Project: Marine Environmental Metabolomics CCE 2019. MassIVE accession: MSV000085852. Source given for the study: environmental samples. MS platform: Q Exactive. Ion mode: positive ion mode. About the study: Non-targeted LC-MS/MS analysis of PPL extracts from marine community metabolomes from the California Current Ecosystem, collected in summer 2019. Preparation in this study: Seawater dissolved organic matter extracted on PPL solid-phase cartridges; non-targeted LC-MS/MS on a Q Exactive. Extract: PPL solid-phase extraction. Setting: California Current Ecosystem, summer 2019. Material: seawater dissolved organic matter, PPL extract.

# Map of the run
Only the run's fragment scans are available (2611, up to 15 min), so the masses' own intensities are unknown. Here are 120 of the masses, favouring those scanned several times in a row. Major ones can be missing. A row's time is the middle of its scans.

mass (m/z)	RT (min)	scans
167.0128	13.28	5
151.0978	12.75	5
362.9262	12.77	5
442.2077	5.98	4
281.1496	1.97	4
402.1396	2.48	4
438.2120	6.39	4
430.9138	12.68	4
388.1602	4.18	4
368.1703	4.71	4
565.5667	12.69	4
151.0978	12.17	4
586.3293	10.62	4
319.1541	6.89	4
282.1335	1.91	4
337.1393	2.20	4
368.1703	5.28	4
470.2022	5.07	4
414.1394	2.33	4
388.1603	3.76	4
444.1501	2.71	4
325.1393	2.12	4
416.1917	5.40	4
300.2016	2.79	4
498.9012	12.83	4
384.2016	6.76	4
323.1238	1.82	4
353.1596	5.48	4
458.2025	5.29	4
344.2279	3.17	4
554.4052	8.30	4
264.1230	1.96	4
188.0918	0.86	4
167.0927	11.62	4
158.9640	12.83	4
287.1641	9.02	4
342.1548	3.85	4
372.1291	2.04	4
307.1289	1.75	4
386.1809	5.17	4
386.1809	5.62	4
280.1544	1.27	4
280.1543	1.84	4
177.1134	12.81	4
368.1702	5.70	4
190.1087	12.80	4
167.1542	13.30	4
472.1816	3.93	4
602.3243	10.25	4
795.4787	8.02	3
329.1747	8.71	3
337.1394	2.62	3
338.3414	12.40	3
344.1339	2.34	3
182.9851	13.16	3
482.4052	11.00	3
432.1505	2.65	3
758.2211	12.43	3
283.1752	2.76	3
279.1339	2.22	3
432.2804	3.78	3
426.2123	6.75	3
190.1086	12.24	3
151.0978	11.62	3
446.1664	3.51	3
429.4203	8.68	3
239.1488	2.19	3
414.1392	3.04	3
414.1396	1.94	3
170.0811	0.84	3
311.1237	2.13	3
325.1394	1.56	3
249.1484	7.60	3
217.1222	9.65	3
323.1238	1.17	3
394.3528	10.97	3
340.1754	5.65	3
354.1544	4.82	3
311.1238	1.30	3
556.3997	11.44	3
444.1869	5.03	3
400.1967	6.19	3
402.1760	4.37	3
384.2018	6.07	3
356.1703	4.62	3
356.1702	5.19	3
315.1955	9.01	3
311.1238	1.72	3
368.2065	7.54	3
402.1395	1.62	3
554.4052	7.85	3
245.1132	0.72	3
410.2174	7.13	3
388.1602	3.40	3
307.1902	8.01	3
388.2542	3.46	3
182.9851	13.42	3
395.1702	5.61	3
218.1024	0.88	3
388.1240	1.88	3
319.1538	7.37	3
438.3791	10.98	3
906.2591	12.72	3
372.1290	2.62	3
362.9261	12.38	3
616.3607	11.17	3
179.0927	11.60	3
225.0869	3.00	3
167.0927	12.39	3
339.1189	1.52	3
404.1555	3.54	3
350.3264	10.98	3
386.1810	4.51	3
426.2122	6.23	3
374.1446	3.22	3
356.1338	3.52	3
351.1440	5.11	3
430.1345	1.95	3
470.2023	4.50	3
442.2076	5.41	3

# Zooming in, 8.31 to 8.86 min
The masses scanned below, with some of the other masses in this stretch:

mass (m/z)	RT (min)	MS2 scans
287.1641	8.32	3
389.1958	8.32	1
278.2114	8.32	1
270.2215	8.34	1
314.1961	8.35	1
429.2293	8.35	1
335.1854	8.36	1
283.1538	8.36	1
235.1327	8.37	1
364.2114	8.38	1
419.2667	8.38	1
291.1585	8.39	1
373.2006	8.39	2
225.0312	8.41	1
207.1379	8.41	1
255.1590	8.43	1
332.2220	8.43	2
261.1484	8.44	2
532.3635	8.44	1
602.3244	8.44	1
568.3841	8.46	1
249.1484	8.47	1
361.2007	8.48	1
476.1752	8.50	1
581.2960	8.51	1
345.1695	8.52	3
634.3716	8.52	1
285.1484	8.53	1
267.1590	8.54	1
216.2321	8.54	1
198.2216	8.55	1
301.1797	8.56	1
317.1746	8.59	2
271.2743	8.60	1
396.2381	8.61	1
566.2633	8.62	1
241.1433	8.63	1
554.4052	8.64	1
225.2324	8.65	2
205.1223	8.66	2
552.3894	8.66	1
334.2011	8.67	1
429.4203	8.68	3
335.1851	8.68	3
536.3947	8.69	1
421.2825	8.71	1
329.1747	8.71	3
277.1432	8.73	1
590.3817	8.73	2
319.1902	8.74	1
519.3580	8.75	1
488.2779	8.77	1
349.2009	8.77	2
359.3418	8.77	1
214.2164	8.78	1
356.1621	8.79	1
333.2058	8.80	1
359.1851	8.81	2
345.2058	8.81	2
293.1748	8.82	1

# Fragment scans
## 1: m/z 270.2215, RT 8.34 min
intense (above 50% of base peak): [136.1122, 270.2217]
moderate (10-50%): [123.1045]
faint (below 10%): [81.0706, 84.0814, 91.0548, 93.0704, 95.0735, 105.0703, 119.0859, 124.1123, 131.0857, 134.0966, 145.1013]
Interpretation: Composition C19H28N+; not identified further. Estimated probability 0.98.
Peaks:
  81.0706 C6H9+
  84.0814 C5H10N+
  91.0548 C7H7+
  93.0704 C7H9+
  105.0703 C8H9+
  119.0859 C9H11+
  124.1123 C8H14N+
  131.0857 C10H11+
  134.0966 C9H12N+
  136.1122 C9H14N+
  270.2217 C19H28N+ (precursor)

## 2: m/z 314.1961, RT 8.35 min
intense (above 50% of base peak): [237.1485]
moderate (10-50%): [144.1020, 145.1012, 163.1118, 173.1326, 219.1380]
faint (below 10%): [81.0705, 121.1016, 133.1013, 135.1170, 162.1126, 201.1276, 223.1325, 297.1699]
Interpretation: C16H28NO5+; most likely C16H24O5 as [M+NH4]+. No structure assigned. Estimated probability 0.99.
Peaks:
  81.0705 C6H9+
  121.1016 C9H13+
  135.1170 C10H15+
  162.1126 C7H16NO3+
  163.1118 C11H15O+
  173.1326 C13H17+
  201.1276 C14H17O+
  219.1380 C14H19O2+
  237.1485 C14H21O3+ loss of C2H7NO2
  297.1699 C16H25O5+ loss of NH3

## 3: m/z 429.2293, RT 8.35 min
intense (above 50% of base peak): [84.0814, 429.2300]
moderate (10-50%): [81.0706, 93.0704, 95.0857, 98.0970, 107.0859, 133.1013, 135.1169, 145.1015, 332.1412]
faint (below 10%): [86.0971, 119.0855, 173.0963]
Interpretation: Level 4: C23H29FN4O3 | [M+H]+.
Peaks:
  81.0706 C6H9+
  84.0814 C5H10N+
  86.0971 C5H12N+
  95.0857 C7H11+
  98.0970 C6H12N+
  107.0859 C8H11+
  119.0855 C9H11+
  135.1169 C10H15+
  173.0963 C12H13O+
  332.1412 C17H19FN3O3+ loss of C6H11N
  429.2300 C23H30FN4O3+ (precursor)

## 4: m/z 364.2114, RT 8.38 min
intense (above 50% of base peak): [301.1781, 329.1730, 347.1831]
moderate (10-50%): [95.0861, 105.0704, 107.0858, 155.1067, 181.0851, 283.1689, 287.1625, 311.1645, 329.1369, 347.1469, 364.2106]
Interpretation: Composition C20H30NO5+; not identified further. This ion alone may not settle the call.

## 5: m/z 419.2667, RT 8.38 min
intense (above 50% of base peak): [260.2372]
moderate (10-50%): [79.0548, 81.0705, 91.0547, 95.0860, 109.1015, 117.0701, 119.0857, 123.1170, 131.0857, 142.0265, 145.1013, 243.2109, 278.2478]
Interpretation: C20H40N2O5P+; most likely C20H39N2O5P as [M+H]+. No structure assigned. Estimated probability 0.91. Likely class: Organic phosphoric acids and derivatives.
Structure candidates for C20H39N2O5P [M+H]+, most likely first:
  CCCCCCCC=CC=CCCC=CC(O)C(N)COP(=O)(O)OCCN (in silico) (0.18)
  none of these (0.82)
Peaks:
  79.0548 C6H7+
  81.0705 C6H9+
  91.0547 C7H7+
  95.0860 C7H11+
  109.1015 C8H13+
  117.0701 C9H9+
  119.0857 C9H11+
  123.1170 C9H15+
  131.0857 C10H11+
  142.0265 C2H9NO4P+
  243.2109 C18H27+
  260.2372 C18H30N+
  278.2478 C18H32NO+

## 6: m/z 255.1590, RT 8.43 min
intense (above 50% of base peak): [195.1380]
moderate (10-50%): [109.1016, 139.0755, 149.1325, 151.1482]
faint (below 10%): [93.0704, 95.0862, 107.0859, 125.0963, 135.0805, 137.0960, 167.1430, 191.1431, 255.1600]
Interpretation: C14H23O4+; most likely C14H22O4 as [M+H]+. No structure assigned. Estimated probability 0.88.
Peaks:
  93.0704 C7H9+
  95.0862 C7H11+
  107.0859 C8H11+
  109.1016 C8H13+
  125.0963 C8H13O+
  135.0805 C9H11O+
  137.0960 C9H13O+
  139.0755 C8H11O2+
  149.1325 C11H17+
  151.1482 C11H19+
  167.1430 C11H19O+ loss of C3H4O3
  191.1431 C13H19O+ loss of CH2O2 + H2O
  195.1380 C12H19O2+ loss of C2H4O2
  255.1600 C14H23O4+ (precursor)

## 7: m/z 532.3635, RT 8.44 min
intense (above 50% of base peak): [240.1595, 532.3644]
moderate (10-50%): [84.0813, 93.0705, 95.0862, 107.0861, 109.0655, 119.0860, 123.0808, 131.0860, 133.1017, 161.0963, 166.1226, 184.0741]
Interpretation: Tentative composition C31H50NO6+. Estimated probability 0.61.
Peaks:
  84.0813 C5H10N+
  93.0705 C7H9+
  95.0862 C7H11+
  107.0861 C8H11+
  109.0655 C7H9O+
  119.0860 C9H11+
  123.0808 C8H11O+
  131.0860 C10H11+
  161.0963 C11H13O+
  166.1226 C10H16NO+
  240.1595 C13H22NO3+
  532.3644 C31H50NO6+ (precursor)

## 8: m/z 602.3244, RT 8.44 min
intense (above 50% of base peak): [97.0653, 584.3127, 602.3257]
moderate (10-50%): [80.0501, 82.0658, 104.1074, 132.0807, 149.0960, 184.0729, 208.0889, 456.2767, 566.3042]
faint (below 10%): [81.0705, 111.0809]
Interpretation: Mass differences fit 2 H2O to 566.3042. Fragments with one fitting formula: 132.0807 C9H10N+, 111.0809 C7H11O+, 104.1074 C5H14NO+, 97.0653 C6H9O+, 82.0658 C5H8N+, 81.0705 C6H9+, 80.0501 C5H6N+.

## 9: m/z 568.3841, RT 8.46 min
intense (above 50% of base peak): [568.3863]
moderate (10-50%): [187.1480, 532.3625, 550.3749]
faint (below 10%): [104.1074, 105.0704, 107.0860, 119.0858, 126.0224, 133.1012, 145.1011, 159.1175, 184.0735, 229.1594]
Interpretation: Mass differences fit H2O to 550.3749. Fragments with one fitting formula: 159.1175 C12H15+, 119.0858 C9H11+, 107.0860 C8H11+, 105.0704 C8H9+, 104.1074 C5H14NO+.

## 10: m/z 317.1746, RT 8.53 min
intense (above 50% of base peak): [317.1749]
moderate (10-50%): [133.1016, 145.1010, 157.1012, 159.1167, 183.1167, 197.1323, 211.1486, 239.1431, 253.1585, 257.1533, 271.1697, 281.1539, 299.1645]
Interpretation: C19H25O4+; most likely C19H24O4 as [M+H]+. No structure assigned. Estimated probability 0.74.
Peaks:
  157.1012 C12H13+
  159.1167 C12H15+
  183.1167 C14H15+
  197.1323 C15H17+
  211.1486 C16H19+
  239.1431 C17H19O+ loss of C2H6O3
  271.1697 C18H23O2+ loss of CH2O2
  281.1539 C19H21O2+ loss of 2 H2O
  299.1645 C19H23O3+ loss of H2O
  317.1749 C19H25O4+ (precursor)

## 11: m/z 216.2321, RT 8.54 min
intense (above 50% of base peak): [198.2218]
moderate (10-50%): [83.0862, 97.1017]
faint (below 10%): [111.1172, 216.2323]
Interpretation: A weak lead: SPB 13:0;O, C13H29NO, [M+H]+. Estimated probability 0.59.
Peaks:
  83.0862 C6H11+
  97.1017 C7H13+
  198.2218 C13H28N+ loss of H2O
  216.2323 C13H30NO+ (precursor)

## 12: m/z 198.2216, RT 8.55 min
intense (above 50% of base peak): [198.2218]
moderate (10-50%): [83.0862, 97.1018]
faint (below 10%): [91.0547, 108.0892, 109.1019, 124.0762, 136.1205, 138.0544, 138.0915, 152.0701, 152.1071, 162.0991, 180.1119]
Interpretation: Elutes with scan 11, and together they fit one molecule, C13H29NO, as [M+H]+ there and [M+H-H2O]+ here. The ion is then C13H28N+.
Peaks:
  83.0862 C6H11+
  97.1018 C7H13+
  198.2218 C13H28N+ (precursor)

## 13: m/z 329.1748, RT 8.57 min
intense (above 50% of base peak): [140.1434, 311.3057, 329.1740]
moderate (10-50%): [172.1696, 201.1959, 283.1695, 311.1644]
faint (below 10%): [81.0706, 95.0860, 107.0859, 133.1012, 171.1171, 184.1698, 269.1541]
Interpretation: Composition C20H25O4+; not identified further. Some main peaks are unassigned, so the spectrum may be mixed.

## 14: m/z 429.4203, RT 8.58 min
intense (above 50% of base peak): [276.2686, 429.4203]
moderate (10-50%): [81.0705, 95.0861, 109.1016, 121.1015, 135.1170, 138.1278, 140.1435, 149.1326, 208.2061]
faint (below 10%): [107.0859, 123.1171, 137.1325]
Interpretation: [M+H]+ of C29H52N2; a weak lead is CC(C)=CCNCCCCN(CC=C(C)C)CC1C(C)=CCC2C(C)(C)CCCC12C or something close to it. Estimated probability 0.51.
Structure candidates for C29H52N2 [M+H]+, most likely first:
  CC(C)=CCNCCCCN(CC=C(C)C)CC1C(C)=CCC2C(C)(C)CCCC12C (0.19)
  CC(C)=CCCC(C)=CCCC(C)=CCNCCCCNCC=C(C)CCC=C(C)C (in silico) (0.10)
  none of these (0.71)
Peaks:
  81.0705 C6H9+
  95.0861 C7H11+
  107.0859 C8H11+
  109.1016 C8H13+
  121.1015 C9H13+
  123.1171 C9H15+
  135.1170 C10H15+
  137.1325 C10H17+
  138.1278 C9H16N+
  140.1435 C9H18N+
  149.1326 C11H17+
  208.2061 C14H26N+
  276.2686 C19H34N+
  429.4203 C29H53N2+ (precursor)

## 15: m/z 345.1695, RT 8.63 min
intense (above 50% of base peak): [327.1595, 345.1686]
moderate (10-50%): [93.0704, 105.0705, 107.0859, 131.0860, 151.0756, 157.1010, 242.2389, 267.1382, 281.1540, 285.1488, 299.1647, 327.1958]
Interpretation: Mass differences fit H2O to 327.1595, CH2O2 to 299.1647, C2H4O2 to 285.1488, CH2O2 + H2O to 281.1540. Fragments with one fitting formula: 131.0860 C10H11+, 107.0859 C8H11+, 105.0705 C8H9+, 93.0704 C7H9+.

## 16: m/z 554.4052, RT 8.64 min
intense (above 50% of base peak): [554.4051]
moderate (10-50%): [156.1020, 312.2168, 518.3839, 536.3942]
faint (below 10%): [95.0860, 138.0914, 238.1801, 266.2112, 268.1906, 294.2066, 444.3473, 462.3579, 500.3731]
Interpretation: Composition C31H56NO7+; not identified further. Estimated probability 0.91.
Peaks:
  95.0860 C7H11+
  138.0914 C8H12NO+
  156.1020 C8H14NO2+
  238.1801 C14H24NO2+
  268.1906 C15H26NO3+
  294.2066 C17H28NO3+
  554.4051 C31H56NO7+ (precursor)

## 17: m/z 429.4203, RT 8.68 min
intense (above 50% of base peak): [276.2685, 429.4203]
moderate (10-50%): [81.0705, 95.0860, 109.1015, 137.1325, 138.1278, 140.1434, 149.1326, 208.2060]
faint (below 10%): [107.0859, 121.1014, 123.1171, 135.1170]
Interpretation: [M+H]+ of C29H52N2; a weak lead is CC(C)=CCNCCCCN(CC=C(C)C)CC1C(C)=CCC2C(C)(C)CCCC12C or something close to it. Estimated probability 0.51.
Structure candidates for C29H52N2 [M+H]+, most likely first:
  CC(C)=CCNCCCCN(CC=C(C)C)CC1C(C)=CCC2C(C)(C)CCCC12C (0.19)
  CC(C)=CCCC(C)=CCCC(C)=CCNCCCCNCC=C(C)CCC=C(C)C (in silico) (0.10)
  none of these (0.71)
Peaks:
  81.0705 C6H9+
  95.0860 C7H11+
  107.0859 C8H11+
  109.1015 C8H13+
  121.1014 C9H13+
  123.1171 C9H15+
  135.1170 C10H15+
  137.1325 C10H17+
  138.1278 C9H16N+
  140.1434 C9H18N+
  149.1326 C11H17+
  208.2060 C14H26N+
  276.2685 C19H34N+
  429.4203 C29H53N2+ (precursor)

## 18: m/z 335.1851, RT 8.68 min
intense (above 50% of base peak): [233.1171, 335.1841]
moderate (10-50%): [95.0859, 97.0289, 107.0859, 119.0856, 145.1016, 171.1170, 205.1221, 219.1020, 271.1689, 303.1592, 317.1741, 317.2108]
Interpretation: Mass differences fit CH4O to 303.1592, CH2O2 + H2O to 271.1689. Fragments with one fitting formula: 171.1170 C13H15+, 119.0856 C9H11+, 107.0859 C8H11+, 97.0289 C5H5O2+, 95.0859 C7H11+.

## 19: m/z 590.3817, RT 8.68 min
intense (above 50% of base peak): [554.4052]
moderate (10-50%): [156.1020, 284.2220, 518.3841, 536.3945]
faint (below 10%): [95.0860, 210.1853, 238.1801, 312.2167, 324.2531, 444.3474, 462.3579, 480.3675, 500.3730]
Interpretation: Fragments with one fitting formula: 156.1020 C8H14NO2+, 95.0860 C7H11+.

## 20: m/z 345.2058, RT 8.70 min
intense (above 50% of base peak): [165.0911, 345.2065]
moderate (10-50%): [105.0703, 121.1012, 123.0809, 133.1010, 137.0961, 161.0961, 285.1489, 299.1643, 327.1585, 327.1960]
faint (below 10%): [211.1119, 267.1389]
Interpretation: Composition C21H29O4+; not identified further. Estimated probability 1.00.
Peaks:
  105.0703 C8H9+
  121.1012 C9H13+
  123.0809 C8H11O+
  137.0961 C9H13O+
  161.0961 C11H13O+
  165.0911 C10H13O2+
  211.1119 C15H15O+
  267.1389 C18H19O2+
  285.1489 C18H21O3+ loss of C3H8O
  299.1643 C19H23O3+ loss of C2H6O
  327.1960 C21H27O3+ loss of H2O
  345.2065 C21H29O4+ (precursor)

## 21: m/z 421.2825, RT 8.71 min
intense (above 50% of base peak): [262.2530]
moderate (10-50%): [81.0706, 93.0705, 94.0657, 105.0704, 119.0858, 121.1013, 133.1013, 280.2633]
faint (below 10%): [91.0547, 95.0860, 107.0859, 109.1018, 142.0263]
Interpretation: C20H42N2O5P+; most likely C20H41N2O5P as [M+H]+. No structure assigned. Estimated probability 0.93. Likely class: Organic phosphoric acids and derivatives.
Structure candidates for C20H41N2O5P [M+H]+, most likely first:
  CCCCCCCCCC=CCCC=CC(O)C(N)COP(=O)(O)OCCN (in silico) (0.16)
  none of these (0.84)
Peaks:
  81.0706 C6H9+
  91.0547 C7H7+
  93.0705 C7H9+
  94.0657 C6H8N+
  95.0860 C7H11+
  105.0704 C8H9+
  107.0859 C8H11+
  109.1018 C8H13+
  119.0858 C9H11+
  121.1013 C9H13+
  142.0263 C2H9NO4P+
  262.2530 C18H32N+

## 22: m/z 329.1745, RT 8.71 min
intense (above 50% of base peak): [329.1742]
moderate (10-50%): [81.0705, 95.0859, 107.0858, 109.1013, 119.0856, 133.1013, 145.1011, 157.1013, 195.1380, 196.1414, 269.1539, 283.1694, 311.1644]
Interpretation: Composition C20H25O4+; not identified further. Estimated probability 1.00.
Peaks:
  81.0705 C6H9+
  95.0859 C7H11+
  107.0858 C8H11+
  109.1013 C8H13+
  119.0856 C9H11+
  157.1013 C12H13+
  195.1380 C12H19O2+
  269.1539 C18H21O2+ loss of C2H4O2
  283.1694 C19H23O2+ loss of CH2O2
  311.1644 C20H23O3+ loss of H2O
  329.1742 C20H25O4+ (precursor)

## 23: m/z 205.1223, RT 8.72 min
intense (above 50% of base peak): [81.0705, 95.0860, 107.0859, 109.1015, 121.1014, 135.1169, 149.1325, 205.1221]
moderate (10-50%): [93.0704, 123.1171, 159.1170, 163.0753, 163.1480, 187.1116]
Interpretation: Composition C13H17O2+; not identified further. Estimated probability 0.99.
Peaks:
  81.0705 C6H9+
  93.0704 C7H9+
  95.0860 C7H11+
  107.0859 C8H11+ loss of C5H6O2
  109.1015 C8H13+ loss of C5H4O2
  121.1014 C9H13+ loss of C4H4O2
  123.1171 C9H15+ loss of C4H2O2
  135.1169 C10H15+ loss of C3H2O2
  149.1325 C11H17+ loss of C2O2
  159.1170 C12H15+ loss of CH2O2
  163.0753 C10H11O2+ loss of C3H6
  187.1116 C13H15O+ loss of H2O
  205.1221 C13H17O2+ (precursor)

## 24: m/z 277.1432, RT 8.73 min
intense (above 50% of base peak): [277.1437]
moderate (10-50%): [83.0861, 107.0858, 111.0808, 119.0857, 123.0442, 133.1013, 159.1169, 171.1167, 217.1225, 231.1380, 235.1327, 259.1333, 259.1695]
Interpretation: Composition C16H21O4+; not identified further. Estimated probability 0.99.
Peaks:
  83.0861 C6H11+
  107.0858 C8H11+
  111.0808 C7H11O+
  119.0857 C9H11+
  123.0442 C7H7O2+
  159.1169 C12H15+
  171.1167 C13H15+
  217.1225 C14H17O2+ loss of C2H4O2
  231.1380 C15H19O2+ loss of CH2O2
  235.1327 C14H19O3+ loss of C2H2O
  259.1333 C16H19O3+ loss of H2O
  277.1437 C16H21O4+ (precursor)

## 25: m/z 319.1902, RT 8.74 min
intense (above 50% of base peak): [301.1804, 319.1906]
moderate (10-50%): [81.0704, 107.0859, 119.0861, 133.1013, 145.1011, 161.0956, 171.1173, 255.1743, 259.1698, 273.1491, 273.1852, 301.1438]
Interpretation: Composition C19H27O4+; not identified further. Estimated probability 1.00.
Peaks:
  81.0704 C6H9+
  107.0859 C8H11+
  119.0861 C9H11+
  171.1173 C13H15+
  255.1743 C18H23O+ loss of CH2O2 + H2O
  259.1698 C17H23O2+ loss of C2H4O2
  273.1491 C17H21O3+ loss of C2H6O
  273.1852 C18H25O2+ loss of CH2O2
  301.1804 C19H25O3+ loss of H2O
  319.1906 C19H27O4+ (precursor)

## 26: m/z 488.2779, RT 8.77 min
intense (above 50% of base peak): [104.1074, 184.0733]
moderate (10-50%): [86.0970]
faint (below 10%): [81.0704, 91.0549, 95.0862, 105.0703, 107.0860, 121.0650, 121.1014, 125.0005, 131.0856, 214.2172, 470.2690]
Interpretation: Fragments are those of a lysophosphatidylcholine. Mass fits LPC 16:4, C24H42NO7P, as [M+H]+. Double-bond position and branching are not determined.
Peaks:
  81.0704 C6H9+
  86.0970 C5H12N+
  91.0549 C7H7+
  95.0862 C7H11+
  104.1074 C5H14NO+
  105.0703 C8H9+
  107.0860 C8H11+
  121.0650 C8H9O+
  121.1014 C9H13+
  125.0005 C2H6O4P+
  131.0856 C10H11+
  184.0733 C5H15NO4P+
  214.2172 C13H28NO+
  470.2690 C24H41NO6P+ loss of H2O

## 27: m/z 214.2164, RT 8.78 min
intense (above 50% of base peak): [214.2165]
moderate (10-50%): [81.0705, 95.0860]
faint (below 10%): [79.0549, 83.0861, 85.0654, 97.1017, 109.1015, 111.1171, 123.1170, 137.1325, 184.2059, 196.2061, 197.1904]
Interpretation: C13H28NO+; most likely C13H27NO as [M+H]+. No structure assigned. Estimated probability 0.98.
Structure candidates for C13H27NO [M+H]+, most likely first:
  2-aminotridec-4-en-1-ol, CCCCCCCCC=CCC(N)CO (0.23)
  13-aminotridecan-2-one, CC(=O)CCCCCCCCCCCN (0.13)
  11-(oxiran-2-yl)undecan-1-amine, NCCCCCCCCCCCC1CO1 (0.08)
  none of these (0.56)
Peaks:
  79.0549 C6H7+
  81.0705 C6H9+
  83.0861 C6H11+
  95.0860 C7H11+
  97.1017 C7H13+
  109.1015 C8H13+
  196.2061 C13H26N+ loss of H2O
  214.2165 C13H28NO+ (precursor)

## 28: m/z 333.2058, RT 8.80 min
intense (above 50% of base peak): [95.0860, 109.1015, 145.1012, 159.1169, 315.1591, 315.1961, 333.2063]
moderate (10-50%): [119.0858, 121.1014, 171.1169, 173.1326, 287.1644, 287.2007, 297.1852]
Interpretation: Composition C20H29O4+; not identified further. Estimated probability 1.00.
Peaks:
  95.0860 C7H11+
  109.1015 C8H13+
  119.0858 C9H11+
  121.1014 C9H13+
  159.1169 C12H15+
  171.1169 C13H15+
  173.1326 C13H17+
  287.1644 C18H23O3+ loss of C2H6O
  287.2007 C19H27O2+ loss of CH2O2
  297.1852 C20H25O2+ loss of 2 H2O
  315.1961 C20H27O3+ loss of H2O
  333.2063 C20H29O4+ (precursor)

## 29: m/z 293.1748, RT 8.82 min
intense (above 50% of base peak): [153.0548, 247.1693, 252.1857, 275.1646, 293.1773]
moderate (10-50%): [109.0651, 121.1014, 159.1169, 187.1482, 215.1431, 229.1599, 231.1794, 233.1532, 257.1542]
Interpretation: Composition C17H25O4+; not identified further. Estimated probability 1.00.
Peaks:
  109.0651 C7H9O+
  121.1014 C9H13+
  153.0548 C8H9O3+
  159.1169 C12H15+
  187.1482 C14H19+
  215.1431 C15H19O+ loss of C2H6O3
  229.1599 C16H21O+ loss of CH2O2 + H2O
  247.1693 C16H23O2+ loss of CH2O2
  257.1542 C17H21O2+ loss of 2 H2O
  275.1646 C17H23O3+ loss of H2O
  293.1773 C17H25O4+ (precursor)

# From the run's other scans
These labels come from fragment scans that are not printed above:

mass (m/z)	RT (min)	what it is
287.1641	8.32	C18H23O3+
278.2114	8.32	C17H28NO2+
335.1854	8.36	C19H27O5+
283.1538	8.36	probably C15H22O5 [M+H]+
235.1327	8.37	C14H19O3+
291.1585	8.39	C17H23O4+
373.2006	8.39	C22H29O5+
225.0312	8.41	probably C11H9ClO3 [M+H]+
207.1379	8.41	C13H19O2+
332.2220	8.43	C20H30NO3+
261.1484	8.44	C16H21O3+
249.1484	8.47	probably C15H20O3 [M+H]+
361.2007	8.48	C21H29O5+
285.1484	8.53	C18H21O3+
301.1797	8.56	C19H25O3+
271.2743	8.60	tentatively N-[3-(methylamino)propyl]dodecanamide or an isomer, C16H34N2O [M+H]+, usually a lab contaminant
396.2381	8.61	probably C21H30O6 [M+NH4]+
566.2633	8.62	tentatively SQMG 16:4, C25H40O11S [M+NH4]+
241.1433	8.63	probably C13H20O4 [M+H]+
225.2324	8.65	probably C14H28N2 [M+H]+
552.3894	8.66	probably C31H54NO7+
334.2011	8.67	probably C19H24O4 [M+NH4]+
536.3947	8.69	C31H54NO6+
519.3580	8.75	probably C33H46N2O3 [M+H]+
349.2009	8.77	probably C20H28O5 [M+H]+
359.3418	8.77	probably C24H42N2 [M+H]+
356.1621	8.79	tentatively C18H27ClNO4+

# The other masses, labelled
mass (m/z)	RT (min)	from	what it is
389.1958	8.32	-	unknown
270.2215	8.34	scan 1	C19H28N+
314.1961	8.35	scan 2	probably C16H24O5 [M+NH4]+
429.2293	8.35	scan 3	probably C23H29FN4O3 [M+H]+
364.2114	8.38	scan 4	probably C20H30NO5+
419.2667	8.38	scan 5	probably C20H39N2O5P [M+H]+
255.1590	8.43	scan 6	probably C14H22O4 [M+H]+
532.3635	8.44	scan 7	tentatively C31H50NO6+
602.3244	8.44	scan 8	unknown
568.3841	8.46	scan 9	unknown
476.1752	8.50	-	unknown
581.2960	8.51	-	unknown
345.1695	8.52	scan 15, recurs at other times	unknown (perhaps background, or a peak's tail)
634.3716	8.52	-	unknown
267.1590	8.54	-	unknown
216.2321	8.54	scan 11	tentatively SPB 13:0;O, C13H29NO [M+H]+
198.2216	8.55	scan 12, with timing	probably [M+H-H2O]+ of the molecule that gives 216.2321 (tentatively SPB 13:0;O)
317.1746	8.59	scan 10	probably C19H24O4 [M+H]+
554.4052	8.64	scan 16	C31H56NO7+
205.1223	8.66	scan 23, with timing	probably [M+H-2H2O]+ of the molecule that gives 241.1433 (C13H20O4)
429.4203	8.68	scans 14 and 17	tentatively CC(C)=CCNCCCCN(CC=C(C)C)CC1C(C)=CCC2C(C)(C)CCCC12C or an isomer, C29H52N2 [M+H]+
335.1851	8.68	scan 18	unknown
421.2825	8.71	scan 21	probably C20H41N2O5P [M+H]+
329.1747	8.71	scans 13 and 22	probably C20H25O4+ (the spectrum may be mixed)
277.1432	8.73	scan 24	C16H21O4+
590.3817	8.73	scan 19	unknown
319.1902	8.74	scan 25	C19H27O4+
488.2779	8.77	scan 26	LPC 16:4, C24H42NO7P [M+H]+
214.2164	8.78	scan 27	probably C13H27NO [M+H]+
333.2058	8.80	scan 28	C20H29O4+
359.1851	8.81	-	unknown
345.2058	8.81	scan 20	C21H29O4+
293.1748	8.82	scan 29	C17H25O4+

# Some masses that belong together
- At 8.54 min, 2 masses probably come from one molecule, tentatively SPB 13:0;O (C13H29NO): 216.2321 [M+H]+ and 198.2216 [M+H-H2O]+.
- At 8.63 min, 2 masses probably come from one molecule, C13H20O4: 241.1433 [M+H]+ and 205.1223 [M+H-2H2O]+.